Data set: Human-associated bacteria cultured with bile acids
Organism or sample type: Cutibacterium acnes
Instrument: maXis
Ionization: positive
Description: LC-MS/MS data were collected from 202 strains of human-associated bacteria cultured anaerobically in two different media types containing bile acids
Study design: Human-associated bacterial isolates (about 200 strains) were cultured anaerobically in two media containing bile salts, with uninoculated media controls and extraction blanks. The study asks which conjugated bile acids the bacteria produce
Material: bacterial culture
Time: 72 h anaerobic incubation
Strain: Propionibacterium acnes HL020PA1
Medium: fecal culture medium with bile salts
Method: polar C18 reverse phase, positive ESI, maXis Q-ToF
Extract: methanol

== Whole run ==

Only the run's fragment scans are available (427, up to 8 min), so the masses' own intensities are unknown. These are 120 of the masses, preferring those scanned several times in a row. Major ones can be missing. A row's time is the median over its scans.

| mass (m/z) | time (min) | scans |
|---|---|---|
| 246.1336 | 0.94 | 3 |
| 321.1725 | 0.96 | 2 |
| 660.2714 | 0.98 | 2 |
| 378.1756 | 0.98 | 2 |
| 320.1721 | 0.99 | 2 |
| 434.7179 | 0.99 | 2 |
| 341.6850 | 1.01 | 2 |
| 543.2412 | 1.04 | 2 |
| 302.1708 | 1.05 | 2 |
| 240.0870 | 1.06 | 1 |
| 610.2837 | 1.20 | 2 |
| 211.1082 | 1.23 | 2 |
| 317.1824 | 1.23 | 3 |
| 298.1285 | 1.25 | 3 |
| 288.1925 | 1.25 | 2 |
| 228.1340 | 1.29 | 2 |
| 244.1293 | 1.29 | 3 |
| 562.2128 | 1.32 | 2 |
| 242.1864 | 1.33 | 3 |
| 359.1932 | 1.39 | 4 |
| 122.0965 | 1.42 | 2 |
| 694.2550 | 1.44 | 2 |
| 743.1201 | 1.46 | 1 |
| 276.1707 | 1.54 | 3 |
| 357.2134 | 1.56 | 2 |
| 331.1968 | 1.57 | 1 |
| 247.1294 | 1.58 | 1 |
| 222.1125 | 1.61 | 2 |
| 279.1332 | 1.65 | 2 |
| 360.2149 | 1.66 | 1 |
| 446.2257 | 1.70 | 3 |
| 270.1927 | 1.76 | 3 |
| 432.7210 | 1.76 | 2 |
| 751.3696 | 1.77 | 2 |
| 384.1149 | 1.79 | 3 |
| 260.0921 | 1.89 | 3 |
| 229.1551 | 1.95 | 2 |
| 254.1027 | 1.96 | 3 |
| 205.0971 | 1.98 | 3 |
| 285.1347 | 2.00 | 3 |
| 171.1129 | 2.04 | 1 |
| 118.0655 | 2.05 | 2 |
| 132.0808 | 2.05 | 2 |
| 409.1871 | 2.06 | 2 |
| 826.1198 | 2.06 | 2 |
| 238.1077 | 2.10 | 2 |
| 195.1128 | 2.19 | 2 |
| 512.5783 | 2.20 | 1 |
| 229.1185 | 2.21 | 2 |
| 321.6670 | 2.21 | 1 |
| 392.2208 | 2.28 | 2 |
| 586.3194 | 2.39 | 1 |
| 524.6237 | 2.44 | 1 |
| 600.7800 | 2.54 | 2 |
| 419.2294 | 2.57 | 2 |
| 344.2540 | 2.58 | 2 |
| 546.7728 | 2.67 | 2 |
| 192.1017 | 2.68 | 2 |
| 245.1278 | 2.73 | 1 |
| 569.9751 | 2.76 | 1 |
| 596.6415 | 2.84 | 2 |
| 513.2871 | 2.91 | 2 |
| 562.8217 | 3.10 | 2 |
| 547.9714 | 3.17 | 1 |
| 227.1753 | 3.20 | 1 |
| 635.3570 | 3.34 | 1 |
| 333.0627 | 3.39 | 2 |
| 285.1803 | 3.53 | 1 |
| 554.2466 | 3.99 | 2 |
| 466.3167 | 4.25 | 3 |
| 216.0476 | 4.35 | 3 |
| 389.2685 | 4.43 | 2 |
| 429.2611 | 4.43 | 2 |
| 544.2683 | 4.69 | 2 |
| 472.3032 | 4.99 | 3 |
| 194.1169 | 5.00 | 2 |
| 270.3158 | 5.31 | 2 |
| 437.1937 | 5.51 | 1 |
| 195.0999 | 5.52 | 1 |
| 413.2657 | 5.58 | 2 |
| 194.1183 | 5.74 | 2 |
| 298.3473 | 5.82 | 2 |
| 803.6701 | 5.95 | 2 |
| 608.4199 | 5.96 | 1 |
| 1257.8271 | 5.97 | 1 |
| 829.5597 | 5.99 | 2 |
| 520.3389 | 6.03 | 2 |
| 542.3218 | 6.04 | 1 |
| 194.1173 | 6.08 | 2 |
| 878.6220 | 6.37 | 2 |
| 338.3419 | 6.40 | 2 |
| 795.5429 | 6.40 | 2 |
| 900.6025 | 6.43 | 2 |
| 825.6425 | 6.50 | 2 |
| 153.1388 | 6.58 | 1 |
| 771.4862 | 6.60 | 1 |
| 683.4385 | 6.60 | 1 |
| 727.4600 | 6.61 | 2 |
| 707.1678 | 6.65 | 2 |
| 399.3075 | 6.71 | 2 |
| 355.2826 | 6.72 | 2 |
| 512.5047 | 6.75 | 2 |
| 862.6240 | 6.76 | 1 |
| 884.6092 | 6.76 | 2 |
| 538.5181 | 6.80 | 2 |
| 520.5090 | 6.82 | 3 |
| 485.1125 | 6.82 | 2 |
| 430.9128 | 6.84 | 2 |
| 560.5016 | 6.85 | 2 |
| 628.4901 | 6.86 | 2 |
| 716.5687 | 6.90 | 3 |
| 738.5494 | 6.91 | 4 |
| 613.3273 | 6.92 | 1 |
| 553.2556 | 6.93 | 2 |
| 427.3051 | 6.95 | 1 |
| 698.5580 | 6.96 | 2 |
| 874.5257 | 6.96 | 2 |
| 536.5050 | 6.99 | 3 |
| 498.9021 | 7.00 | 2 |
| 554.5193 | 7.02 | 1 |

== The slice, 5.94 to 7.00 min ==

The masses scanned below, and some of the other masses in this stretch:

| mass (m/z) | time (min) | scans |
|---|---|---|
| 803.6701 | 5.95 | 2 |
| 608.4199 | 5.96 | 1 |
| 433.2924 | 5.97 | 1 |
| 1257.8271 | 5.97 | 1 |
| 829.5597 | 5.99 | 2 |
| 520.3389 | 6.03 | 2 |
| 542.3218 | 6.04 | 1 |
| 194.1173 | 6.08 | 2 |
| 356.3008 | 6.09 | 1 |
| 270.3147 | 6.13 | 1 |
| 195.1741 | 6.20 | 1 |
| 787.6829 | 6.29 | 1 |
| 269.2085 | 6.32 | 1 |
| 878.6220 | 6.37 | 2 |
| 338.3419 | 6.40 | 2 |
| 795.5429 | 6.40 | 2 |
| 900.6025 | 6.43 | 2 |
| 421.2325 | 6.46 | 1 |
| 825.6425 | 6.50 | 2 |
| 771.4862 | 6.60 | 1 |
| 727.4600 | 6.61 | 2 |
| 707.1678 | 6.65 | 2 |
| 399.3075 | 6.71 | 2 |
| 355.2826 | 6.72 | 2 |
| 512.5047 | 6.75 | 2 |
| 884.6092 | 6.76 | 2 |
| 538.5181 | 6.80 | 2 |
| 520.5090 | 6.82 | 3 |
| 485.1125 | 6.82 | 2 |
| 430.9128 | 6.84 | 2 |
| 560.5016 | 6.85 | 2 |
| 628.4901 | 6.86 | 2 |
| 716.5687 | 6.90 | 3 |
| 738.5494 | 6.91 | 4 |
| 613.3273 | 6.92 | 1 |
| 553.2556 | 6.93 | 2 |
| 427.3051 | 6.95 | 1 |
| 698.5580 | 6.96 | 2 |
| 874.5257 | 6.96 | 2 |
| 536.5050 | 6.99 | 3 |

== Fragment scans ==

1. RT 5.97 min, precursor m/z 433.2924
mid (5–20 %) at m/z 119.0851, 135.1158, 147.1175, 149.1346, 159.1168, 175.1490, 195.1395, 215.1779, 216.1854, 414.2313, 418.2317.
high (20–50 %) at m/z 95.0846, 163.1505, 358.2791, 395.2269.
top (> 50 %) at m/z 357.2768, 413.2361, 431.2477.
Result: The ion is C24H42NaO5+. Another ion of the same compound would help confirm this.

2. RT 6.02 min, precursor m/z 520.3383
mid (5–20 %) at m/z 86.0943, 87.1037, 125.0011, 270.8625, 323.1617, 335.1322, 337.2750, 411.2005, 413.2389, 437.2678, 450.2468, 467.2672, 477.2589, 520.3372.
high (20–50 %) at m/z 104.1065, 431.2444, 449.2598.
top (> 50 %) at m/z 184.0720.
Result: Level 3: LPC 18:2 | C26H50NO7P | [M+H]+.
Peak formulas, by exact mass: 520.3372 C26H51NO7P+ precursor; 437.2678 C21H42O7P+ loss of C5H9N; 431.2444 C21H38NO6P+•; 337.2750 C21H37O3+; 323.1617 C14H28O6P+; 104.1065 C5H14NO+

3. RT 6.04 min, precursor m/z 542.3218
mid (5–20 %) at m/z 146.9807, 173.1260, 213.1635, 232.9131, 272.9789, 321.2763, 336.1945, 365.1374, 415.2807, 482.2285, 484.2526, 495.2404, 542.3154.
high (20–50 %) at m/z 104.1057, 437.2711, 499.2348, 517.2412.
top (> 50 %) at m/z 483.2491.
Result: Comes out with scan 2, and together they fit one molecule, C26H50NO7P, as [M+H]+ there and [M+Na]+ here. So this ion is probably C26H50NNaO7P+.

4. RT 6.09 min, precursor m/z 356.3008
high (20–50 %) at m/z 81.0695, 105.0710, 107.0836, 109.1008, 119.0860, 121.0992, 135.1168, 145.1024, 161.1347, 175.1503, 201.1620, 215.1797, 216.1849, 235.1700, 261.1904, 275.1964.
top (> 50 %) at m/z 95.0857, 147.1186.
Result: Small ions: 135.1168 C10H15+, 119.0860 C9H11+, 109.1008 C8H13+, 95.0857 C7H11+, 81.0695 C6H9+.

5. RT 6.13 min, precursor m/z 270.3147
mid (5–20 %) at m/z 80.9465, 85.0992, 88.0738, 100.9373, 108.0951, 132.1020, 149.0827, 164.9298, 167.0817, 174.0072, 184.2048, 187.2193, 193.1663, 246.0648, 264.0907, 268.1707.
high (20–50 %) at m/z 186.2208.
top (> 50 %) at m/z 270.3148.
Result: Ion formula probably C18H40N+.

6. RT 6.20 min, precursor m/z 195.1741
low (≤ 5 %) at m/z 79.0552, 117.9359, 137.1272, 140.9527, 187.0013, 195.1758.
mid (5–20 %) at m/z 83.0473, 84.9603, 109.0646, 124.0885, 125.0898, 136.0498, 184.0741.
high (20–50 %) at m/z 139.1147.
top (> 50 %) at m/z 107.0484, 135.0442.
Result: C13H23O+; most likely C13H22O as [M+H]+. No structure assigned. Some main peaks are unassigned, so the spectrum may be mixed.

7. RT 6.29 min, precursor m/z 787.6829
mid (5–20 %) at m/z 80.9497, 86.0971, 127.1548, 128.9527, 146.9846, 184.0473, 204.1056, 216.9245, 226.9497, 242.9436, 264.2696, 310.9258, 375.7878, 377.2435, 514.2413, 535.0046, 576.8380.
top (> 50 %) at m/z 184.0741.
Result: Small ions: 86.0971 C5H12N+.

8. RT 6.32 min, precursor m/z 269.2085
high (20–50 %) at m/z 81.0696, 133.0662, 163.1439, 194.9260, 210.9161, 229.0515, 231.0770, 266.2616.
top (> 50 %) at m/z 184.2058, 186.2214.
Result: Small ions: 163.1439 C7H19N2O2+.

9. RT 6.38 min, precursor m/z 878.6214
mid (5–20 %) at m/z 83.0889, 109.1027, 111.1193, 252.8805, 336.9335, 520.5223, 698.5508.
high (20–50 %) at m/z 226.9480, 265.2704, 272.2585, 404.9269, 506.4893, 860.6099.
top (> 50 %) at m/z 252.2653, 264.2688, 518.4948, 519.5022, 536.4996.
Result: Ion formula probably C46H88NO14+. A better scan would help confirm this.

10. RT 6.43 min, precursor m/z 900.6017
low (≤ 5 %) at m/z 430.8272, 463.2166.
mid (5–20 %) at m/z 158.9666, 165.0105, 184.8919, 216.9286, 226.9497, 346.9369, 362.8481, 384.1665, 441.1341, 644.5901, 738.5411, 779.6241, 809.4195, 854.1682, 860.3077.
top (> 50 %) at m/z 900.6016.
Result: Ion formula probably C46H87NNaO14+. Another ion of the same compound would help confirm this.

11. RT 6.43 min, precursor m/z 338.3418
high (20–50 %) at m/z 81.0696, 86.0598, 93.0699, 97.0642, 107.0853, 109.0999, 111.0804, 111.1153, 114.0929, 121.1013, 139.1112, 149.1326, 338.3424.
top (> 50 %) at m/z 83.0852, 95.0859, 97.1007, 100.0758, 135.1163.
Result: C22H44NO+; most likely C22H43NO as [M+H]+. No structure assigned. (p = 0.96). Class: Fatty Acyls.
Peak formulas, by exact mass: 338.3424 C22H44NO+ precursor; 149.1326 C11H17+; 139.1112 C9H15O+; 135.1163 C10H15+; 121.1013 C9H13+; 111.0804 C7H11O+; 107.0853 C8H11+; 100.0758 C5H10NO+; 97.1007 C7H13+; 97.0642 C6H9O+; 95.0859 C7H11+; 93.0699 C7H9+; 86.0598 C4H8NO+; 83.0852 C6H11+; 81.0696 C6H9+

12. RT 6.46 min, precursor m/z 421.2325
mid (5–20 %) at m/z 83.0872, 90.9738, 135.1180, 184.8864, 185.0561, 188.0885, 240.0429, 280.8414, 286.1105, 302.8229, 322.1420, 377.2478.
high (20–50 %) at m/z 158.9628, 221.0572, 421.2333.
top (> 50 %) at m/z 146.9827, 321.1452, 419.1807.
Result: The ion is C18H39NaO7P+. A better scan would help confirm this.

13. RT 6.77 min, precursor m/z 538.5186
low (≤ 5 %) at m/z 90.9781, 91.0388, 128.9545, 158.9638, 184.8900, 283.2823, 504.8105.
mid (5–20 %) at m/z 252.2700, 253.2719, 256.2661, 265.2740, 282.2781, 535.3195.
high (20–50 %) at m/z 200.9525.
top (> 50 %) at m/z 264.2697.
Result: [M+H]+ of Cer 18:1;O2/16:0, C34H67NO3 (rule-based lipid annotation). Double-bond positions are not determined.
Peak formulas, by exact mass: 282.2781 C18H36NO+; 264.2697 C18H34N+

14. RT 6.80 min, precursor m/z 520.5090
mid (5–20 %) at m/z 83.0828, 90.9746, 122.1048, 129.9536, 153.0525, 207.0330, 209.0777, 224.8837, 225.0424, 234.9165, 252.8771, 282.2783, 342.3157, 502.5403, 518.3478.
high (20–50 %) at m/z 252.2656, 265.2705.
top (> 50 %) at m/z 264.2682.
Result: Comes out with scan 13, and together they fit one molecule, C34H67NO3, as [M+H]+ there and [M+H-H2O]+ here. That would make the ion C34H66NO2+.
Peak formulas, by exact mass: 282.2783 C18H36NO+; 264.2682 C18H34N+

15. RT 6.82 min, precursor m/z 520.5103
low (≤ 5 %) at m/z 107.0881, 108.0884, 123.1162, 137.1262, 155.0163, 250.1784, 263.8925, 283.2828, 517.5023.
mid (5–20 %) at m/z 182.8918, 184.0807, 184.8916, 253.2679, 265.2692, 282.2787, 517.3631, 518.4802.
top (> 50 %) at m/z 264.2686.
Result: Appears at about the same time as scan 13, and together they fit one molecule, C34H67NO3, as [M+H]+ there and [M+H-H2O]+ here. That would make the ion C34H66NO2+.
Peak formulas, by exact mass: 282.2787 C18H36NO+; 264.2686 C18H34N+

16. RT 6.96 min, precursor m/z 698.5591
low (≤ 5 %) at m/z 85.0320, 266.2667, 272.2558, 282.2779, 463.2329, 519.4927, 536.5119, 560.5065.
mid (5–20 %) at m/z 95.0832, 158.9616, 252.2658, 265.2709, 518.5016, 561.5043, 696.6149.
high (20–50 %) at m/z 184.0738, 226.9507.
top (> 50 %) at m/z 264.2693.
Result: Fragments are those of a hexosylceramide. Mass fits HexCer 18:1;O2/16:1, C40H75NO8, as [M+H]+.
Peak formulas, by exact mass: 519.4927 C38H63+; 264.2693 C18H34N+

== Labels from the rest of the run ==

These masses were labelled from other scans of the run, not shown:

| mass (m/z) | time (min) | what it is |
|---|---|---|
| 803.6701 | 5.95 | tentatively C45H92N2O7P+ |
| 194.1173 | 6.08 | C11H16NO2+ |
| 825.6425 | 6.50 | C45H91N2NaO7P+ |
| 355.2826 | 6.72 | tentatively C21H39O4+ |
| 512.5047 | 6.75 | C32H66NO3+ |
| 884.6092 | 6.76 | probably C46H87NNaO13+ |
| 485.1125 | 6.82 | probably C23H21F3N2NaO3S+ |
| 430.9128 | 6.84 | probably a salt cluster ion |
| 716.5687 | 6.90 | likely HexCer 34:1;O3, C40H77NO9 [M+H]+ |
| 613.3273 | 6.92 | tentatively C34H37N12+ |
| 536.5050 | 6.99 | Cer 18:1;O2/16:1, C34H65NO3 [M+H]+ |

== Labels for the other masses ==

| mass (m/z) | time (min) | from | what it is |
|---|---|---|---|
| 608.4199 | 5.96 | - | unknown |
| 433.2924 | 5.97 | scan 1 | probably C24H42NaO5+ |
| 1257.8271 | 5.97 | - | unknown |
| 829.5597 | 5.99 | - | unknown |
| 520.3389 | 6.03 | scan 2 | LPC 18:2, C26H50NO7P [M+H]+ |
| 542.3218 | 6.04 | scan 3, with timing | probably [M+Na]+ of the molecule that gives 520.3389 (LPC 18:2) |
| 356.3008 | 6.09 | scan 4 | unknown |
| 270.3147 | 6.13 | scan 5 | tentatively C18H40N+ |
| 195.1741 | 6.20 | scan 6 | probably C13H22O [M+H]+ (the spectrum may be mixed) |
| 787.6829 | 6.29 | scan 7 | unknown |
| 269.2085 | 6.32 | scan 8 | unknown |
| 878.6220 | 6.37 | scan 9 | tentatively C46H88NO14+ |
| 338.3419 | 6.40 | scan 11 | probably C22H43NO [M+H]+ |
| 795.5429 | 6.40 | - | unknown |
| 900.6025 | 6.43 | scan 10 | tentatively C46H87NNaO14+ |
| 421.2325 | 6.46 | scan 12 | probably C18H39NaO7P+ |
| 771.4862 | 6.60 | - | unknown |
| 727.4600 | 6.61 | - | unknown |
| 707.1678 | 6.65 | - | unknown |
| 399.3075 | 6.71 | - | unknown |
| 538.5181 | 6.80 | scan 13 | Cer 18:1;O2/16:0, C34H67NO3 [M+H]+ |
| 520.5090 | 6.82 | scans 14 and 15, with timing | probably [M+H-H2O]+ of the molecule that gives 538.5181 (Cer 18:1;O2/16:0) |
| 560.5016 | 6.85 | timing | probably [M+Na]+ of the molecule that gives 538.5181 (Cer 18:1;O2/16:0) |
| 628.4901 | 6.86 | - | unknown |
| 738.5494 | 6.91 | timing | probably [M+Na]+ of the molecule that gives 716.5687 (likely HexCer 34:1;O3) |
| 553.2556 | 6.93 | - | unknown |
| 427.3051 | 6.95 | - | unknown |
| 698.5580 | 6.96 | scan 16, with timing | HexCer 18:1;O2/16:1, C40H75NO8 [M+H]+, though it may just be [M+H-H2O]+ of the molecule that gives 716.5687 (likely HexCer 34:1;O3) |
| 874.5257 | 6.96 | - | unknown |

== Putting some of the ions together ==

- At 6.03 min, 2 masses probably come from one molecule, LPC 18:2 (C26H50NO7P): 520.3389 [M+H]+ and 542.3218 [M+Na]+.
- At 6.80 min, 3 masses probably come from one molecule, Cer 18:1;O2/16:0 (C34H67NO3): 538.5181 [M+H]+, 560.5016 [M+Na]+ and 520.5090 [M+H-H2O]+.
- At 6.90 min, 2 masses probably come from one molecule, likely HexCer 34:1;O3 (C40H77NO9): 716.5687 [M+H]+ and 738.5494 [M+Na]+.